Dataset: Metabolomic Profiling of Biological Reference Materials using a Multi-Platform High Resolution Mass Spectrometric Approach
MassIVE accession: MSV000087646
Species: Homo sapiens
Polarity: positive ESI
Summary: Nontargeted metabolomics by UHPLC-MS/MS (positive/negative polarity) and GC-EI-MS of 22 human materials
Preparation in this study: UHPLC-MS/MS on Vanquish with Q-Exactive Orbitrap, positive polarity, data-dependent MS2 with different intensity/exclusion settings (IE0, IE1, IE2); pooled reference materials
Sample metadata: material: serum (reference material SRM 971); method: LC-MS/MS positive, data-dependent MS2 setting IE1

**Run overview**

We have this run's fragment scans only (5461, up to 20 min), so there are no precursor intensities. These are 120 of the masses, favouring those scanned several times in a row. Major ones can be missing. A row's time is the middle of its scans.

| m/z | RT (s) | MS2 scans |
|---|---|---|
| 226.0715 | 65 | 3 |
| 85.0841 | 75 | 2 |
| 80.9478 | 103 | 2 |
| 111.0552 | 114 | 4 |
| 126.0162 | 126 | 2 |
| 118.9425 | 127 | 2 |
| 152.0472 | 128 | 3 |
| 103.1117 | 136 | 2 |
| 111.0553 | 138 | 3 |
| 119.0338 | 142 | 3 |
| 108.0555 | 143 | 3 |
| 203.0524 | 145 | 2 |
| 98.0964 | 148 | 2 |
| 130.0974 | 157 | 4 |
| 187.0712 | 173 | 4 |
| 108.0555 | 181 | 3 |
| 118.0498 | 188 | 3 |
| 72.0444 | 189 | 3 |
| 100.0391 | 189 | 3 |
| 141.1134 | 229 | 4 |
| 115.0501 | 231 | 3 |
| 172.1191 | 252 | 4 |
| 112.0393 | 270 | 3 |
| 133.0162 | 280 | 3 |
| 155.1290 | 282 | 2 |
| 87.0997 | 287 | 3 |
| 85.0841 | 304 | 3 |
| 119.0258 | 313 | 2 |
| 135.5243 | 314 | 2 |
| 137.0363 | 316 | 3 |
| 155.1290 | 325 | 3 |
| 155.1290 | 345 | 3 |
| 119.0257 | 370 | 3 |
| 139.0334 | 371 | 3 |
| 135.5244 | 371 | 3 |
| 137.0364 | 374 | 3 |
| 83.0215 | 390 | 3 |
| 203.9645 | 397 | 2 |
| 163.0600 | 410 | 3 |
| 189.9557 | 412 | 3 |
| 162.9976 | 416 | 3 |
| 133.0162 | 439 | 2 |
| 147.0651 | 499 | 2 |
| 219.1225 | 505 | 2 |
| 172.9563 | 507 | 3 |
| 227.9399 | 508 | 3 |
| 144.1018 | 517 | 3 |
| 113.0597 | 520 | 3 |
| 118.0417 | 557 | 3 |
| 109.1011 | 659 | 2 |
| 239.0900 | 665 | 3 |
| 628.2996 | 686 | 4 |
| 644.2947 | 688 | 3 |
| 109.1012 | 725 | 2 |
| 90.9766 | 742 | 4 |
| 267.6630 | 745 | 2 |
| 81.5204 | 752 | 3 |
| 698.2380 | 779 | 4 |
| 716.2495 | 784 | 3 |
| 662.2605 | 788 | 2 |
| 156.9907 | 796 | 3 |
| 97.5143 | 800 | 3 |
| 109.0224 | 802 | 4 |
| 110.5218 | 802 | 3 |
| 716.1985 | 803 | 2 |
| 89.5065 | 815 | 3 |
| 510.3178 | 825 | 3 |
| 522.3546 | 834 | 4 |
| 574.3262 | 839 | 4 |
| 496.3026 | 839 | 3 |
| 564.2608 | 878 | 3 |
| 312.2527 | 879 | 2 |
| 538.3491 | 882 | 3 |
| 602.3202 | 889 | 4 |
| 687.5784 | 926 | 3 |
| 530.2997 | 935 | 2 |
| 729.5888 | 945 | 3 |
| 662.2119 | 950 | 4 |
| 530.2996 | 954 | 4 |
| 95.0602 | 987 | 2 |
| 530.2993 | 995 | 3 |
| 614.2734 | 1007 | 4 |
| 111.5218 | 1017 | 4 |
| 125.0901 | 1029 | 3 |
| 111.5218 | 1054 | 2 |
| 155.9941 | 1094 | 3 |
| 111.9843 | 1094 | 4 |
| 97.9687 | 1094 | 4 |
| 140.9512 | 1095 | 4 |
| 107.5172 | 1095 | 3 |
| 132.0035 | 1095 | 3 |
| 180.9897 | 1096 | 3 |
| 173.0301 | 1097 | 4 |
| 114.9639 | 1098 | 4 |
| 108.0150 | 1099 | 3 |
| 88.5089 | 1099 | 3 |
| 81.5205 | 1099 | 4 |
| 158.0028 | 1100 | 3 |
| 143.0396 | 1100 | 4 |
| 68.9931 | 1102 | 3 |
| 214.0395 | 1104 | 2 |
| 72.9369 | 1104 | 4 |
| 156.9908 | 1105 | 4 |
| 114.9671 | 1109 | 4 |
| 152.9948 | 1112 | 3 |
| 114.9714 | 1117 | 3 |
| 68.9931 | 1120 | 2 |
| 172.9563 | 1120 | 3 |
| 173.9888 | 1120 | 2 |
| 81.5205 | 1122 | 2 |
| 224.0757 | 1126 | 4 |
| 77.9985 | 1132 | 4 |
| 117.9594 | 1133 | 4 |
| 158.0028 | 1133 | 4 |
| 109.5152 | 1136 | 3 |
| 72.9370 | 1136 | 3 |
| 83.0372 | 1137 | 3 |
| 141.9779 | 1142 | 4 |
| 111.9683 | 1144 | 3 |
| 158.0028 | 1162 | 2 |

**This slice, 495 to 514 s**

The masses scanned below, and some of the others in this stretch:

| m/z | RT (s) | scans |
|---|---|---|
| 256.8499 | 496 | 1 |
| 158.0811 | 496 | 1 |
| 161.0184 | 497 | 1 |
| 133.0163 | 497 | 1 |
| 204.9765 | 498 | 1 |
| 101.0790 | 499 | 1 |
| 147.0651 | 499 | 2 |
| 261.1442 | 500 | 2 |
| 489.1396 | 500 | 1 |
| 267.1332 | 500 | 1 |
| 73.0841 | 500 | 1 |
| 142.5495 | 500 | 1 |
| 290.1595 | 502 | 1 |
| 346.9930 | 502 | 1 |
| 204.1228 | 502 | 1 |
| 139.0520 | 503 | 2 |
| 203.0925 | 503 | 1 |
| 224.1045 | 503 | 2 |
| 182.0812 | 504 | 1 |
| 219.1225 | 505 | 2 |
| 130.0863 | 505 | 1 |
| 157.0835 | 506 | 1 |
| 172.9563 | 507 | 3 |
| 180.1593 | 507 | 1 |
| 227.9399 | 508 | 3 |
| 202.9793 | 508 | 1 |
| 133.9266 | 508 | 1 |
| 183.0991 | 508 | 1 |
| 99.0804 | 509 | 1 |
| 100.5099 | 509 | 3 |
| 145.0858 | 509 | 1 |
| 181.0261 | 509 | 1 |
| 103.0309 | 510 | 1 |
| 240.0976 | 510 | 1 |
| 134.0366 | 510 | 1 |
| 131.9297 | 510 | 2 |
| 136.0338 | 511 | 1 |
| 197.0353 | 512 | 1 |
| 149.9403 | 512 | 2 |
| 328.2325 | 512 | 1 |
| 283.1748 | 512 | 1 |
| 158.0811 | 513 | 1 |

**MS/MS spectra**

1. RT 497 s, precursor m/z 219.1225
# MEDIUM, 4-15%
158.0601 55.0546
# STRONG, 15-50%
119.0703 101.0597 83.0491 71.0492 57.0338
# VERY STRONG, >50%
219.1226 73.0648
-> The ion is C10H19O5+. Estimated probability 0.98.
Annotated peaks: 55.0546 = C4H7+ (C6H12O5 lost); 57.0338 = C3H5O+ (C7H14O4 lost); 71.0492 = C4H7O+ (C6H12O4 lost); 73.0648 = C4H9O+ (C6H10O4 lost); 83.0491 = C5H7O+ (C5H12O4 lost); 101.0597 = C5H9O2+ (C5H10O3 lost); 119.0703 = C5H11O3+ (C5H8O2 lost); 219.1226 = C10H19O5+ (precursor)

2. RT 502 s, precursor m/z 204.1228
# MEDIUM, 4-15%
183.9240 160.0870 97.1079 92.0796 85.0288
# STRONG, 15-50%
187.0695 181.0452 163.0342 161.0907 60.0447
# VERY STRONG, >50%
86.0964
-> The ion is C9H18NO4+.

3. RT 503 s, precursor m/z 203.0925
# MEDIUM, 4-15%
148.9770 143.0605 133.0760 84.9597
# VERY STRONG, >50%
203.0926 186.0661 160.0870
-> Likely formula C10H10N4O ([M+H]+, ion C10H11N4O+). Estimated probability 0.88.
Annotated peaks: 133.0760 = C8H9N2+ (C2H2N2O lost); 143.0605 = C9H7N2+ (CH4N2O lost); 160.0870 = C9H10N3+ (HNCO lost); 186.0661 = C10H8N3O+ (NH3 lost); 203.0926 = C10H11N4O+ (precursor)

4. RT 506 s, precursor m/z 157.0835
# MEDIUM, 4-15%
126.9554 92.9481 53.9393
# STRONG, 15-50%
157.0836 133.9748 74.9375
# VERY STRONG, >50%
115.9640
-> Best ion formula, uncertain: C6H14NaO3+. Another ion of the same compound would help confirm this. Some main peaks are unassigned, so the spectrum may be mixed.

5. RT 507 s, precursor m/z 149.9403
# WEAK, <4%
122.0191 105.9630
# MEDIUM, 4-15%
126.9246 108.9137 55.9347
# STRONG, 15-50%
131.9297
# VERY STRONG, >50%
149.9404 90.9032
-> Reads as inorganic or metal-containing ion. Estimated probability 0.80.

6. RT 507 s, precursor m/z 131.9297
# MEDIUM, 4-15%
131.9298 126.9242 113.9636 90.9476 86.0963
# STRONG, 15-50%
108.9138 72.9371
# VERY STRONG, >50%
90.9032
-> Reads as inorganic or metal-containing ion. Estimated probability 0.80.

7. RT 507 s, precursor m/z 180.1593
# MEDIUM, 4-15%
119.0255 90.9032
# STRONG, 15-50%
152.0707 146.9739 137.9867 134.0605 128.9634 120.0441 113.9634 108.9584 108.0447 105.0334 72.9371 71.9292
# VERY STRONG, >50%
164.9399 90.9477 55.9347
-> No formula scored well. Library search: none.

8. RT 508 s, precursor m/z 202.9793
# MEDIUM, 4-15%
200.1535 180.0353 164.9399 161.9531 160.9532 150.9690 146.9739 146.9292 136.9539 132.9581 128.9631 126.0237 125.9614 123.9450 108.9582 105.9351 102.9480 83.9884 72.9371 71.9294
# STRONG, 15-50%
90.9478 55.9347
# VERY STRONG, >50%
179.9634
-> Reads as inorganic or metal-containing ion. Estimated probability 0.65.

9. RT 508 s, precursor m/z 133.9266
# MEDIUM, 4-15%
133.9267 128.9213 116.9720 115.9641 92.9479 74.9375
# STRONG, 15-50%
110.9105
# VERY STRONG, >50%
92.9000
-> Reads as inorganic or metal-containing ion. Estimated probability 0.80.

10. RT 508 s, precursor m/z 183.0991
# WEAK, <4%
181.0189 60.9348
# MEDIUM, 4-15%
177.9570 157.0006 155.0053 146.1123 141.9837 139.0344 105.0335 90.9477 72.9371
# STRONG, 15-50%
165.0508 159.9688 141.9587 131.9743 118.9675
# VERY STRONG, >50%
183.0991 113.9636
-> Reads as inorganic or metal-containing ion. Estimated probability 0.80.

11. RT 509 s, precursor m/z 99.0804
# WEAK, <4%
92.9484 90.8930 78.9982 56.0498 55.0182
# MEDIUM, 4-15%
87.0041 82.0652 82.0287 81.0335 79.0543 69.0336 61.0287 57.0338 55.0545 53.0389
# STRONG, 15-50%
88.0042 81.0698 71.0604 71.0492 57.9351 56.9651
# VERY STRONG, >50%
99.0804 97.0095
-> Likely formula C6H10O ([M+H]+, ion C6H11O+).

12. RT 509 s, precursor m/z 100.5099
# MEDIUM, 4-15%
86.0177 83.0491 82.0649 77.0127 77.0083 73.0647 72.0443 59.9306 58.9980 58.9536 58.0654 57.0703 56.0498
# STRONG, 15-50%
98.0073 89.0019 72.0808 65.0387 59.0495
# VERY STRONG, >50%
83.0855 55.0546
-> No formula scored well. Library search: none.

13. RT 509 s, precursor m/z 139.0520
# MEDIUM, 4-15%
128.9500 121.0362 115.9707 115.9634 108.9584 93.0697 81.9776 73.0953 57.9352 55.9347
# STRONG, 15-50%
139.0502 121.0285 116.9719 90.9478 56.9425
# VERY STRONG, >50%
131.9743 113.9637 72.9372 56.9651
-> Reads as inorganic or metal-containing ion. Estimated probability 0.80.

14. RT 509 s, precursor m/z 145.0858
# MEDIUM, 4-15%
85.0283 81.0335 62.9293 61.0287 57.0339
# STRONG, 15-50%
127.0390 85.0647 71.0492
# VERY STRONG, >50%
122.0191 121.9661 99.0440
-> Likely formula C7H12O3 ([M+H]+, ion C7H13O3+). Estimated probability 0.92.
Annotated peaks: 57.0339 = C3H5O+ (C4H8O2 lost); 61.0287 = C2H5O2+ (C5H8O lost); 71.0492 = C4H7O+ (C3H6O2 lost); 81.0335 = C5H5O+; 85.0283 = C4H5O2+ (C3H8O lost); 85.0647 = C5H9O+ (C2H4O2 lost); 99.0440 = C5H7O2+ (C2H6O lost)
Chance of each structure for C7H12O3 [M+H]+: Ethyl levulinate, CCOC(=O)CCC(C)=O (37%); 6-ethoxyoxan-2-one, CCOC1CCCC(=O)O1 (4%); other (59%)

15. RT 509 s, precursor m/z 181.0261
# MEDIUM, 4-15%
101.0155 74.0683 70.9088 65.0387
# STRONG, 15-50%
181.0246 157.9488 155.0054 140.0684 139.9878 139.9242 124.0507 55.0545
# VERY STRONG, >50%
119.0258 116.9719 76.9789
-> Small ions: 55.0545 C4H7+. No formula scored well. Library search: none.

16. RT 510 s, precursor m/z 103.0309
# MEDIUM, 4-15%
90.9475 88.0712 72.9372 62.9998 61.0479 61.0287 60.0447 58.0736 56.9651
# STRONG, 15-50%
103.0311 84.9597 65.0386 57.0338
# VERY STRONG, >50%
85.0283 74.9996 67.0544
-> Precursor loses C2H4 to 74.9996, HCl to 67.0544. Small ions: 67.0544 C5H7+. No formula scored well. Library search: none.

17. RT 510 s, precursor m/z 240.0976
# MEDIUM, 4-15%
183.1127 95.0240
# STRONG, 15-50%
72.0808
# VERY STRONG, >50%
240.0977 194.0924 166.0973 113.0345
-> Likely formula C10H13N3O4 ([M+H]+, ion C10H14N3O4+). Estimated probability 0.73. Likely class: Carboxylic acids and derivatives.
Annotated peaks: 72.0808 = C4H10N+ (C6H4N2O4 lost); 95.0240 = C4H3N2O+ (C6H11NO3 lost); 113.0345 = C4H5N2O2+ (C6H9NO2 lost); 166.0973 = C8H12N3O+ (C2H2O3 lost); 194.0924 = C9H12N3O2+ (CH2O2 lost); 240.0977 = C10H14N3O4+ (precursor)
Chance of each structure for C10H13N3O4 [M+H]+: CC(C)C(NC(=O)C(=O)c1cnc[nH]1)C(=O)O (in silico) (12%); other (88%)

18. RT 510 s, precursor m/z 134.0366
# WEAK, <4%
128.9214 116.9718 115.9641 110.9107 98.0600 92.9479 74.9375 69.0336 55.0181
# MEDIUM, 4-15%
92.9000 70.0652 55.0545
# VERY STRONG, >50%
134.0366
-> Best ion formula, uncertain: C6H9KN+. Another ion of the same compound would help confirm this.

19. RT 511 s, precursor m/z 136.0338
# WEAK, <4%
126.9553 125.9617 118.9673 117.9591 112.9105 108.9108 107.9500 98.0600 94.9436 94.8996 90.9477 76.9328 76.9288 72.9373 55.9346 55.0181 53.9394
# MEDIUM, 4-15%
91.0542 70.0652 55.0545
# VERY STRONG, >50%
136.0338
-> Small ions: 91.0542 C7H7+. Possible markers: 91.0542 (benzyl or tropylium). No formula scored well. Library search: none.

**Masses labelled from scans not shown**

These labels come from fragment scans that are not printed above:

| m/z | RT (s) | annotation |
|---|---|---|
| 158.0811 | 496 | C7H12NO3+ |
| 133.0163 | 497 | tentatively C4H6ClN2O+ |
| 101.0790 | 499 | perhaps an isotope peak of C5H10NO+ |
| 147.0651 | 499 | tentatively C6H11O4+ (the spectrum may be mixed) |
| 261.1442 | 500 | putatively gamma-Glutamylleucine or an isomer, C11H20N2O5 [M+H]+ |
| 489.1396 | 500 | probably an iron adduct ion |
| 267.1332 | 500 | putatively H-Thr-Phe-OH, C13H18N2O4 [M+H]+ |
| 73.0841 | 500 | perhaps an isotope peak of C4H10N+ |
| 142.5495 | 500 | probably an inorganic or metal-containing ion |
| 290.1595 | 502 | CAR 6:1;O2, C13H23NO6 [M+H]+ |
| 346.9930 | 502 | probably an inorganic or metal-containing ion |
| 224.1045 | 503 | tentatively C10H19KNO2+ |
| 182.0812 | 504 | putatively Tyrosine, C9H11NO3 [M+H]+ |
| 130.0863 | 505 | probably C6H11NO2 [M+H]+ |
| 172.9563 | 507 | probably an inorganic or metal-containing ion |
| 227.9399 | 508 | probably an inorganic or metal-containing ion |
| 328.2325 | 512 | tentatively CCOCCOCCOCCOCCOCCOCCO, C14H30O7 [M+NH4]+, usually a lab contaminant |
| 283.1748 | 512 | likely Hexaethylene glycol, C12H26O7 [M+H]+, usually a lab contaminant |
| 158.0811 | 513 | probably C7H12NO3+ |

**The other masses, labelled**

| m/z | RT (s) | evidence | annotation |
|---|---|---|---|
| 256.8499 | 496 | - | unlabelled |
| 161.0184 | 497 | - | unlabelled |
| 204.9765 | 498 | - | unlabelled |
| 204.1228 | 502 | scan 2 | probably C9H18NO4+ |
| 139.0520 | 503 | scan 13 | probably an inorganic or metal-containing ion |
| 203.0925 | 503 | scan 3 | probably C10H10N4O [M+H]+ |
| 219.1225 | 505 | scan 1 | C10H19O5+ |
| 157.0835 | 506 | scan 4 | tentatively C6H14NaO3+ (the spectrum may be mixed) |
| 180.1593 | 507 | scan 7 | unlabelled |
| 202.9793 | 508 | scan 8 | probably an inorganic or metal-containing ion |
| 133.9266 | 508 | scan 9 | probably an inorganic or metal-containing ion |
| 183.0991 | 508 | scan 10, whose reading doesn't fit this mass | unlabelled |
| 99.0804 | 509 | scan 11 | probably C6H10O [M+H]+ |
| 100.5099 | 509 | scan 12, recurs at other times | unlabelled (perhaps background, or a peak's tail) |
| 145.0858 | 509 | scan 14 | probably C7H12O3 [M+H]+ |
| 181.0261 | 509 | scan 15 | unlabelled |
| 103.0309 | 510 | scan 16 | unlabelled |
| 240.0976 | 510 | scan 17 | probably C10H13N3O4 [M+H]+ |
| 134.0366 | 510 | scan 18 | tentatively C6H9KN+ |
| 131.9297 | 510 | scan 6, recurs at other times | probably an inorganic or metal-containing ion (perhaps background, or a peak's tail) |
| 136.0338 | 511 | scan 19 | unlabelled |
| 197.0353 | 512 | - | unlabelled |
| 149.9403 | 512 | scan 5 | probably an inorganic or metal-containing ion |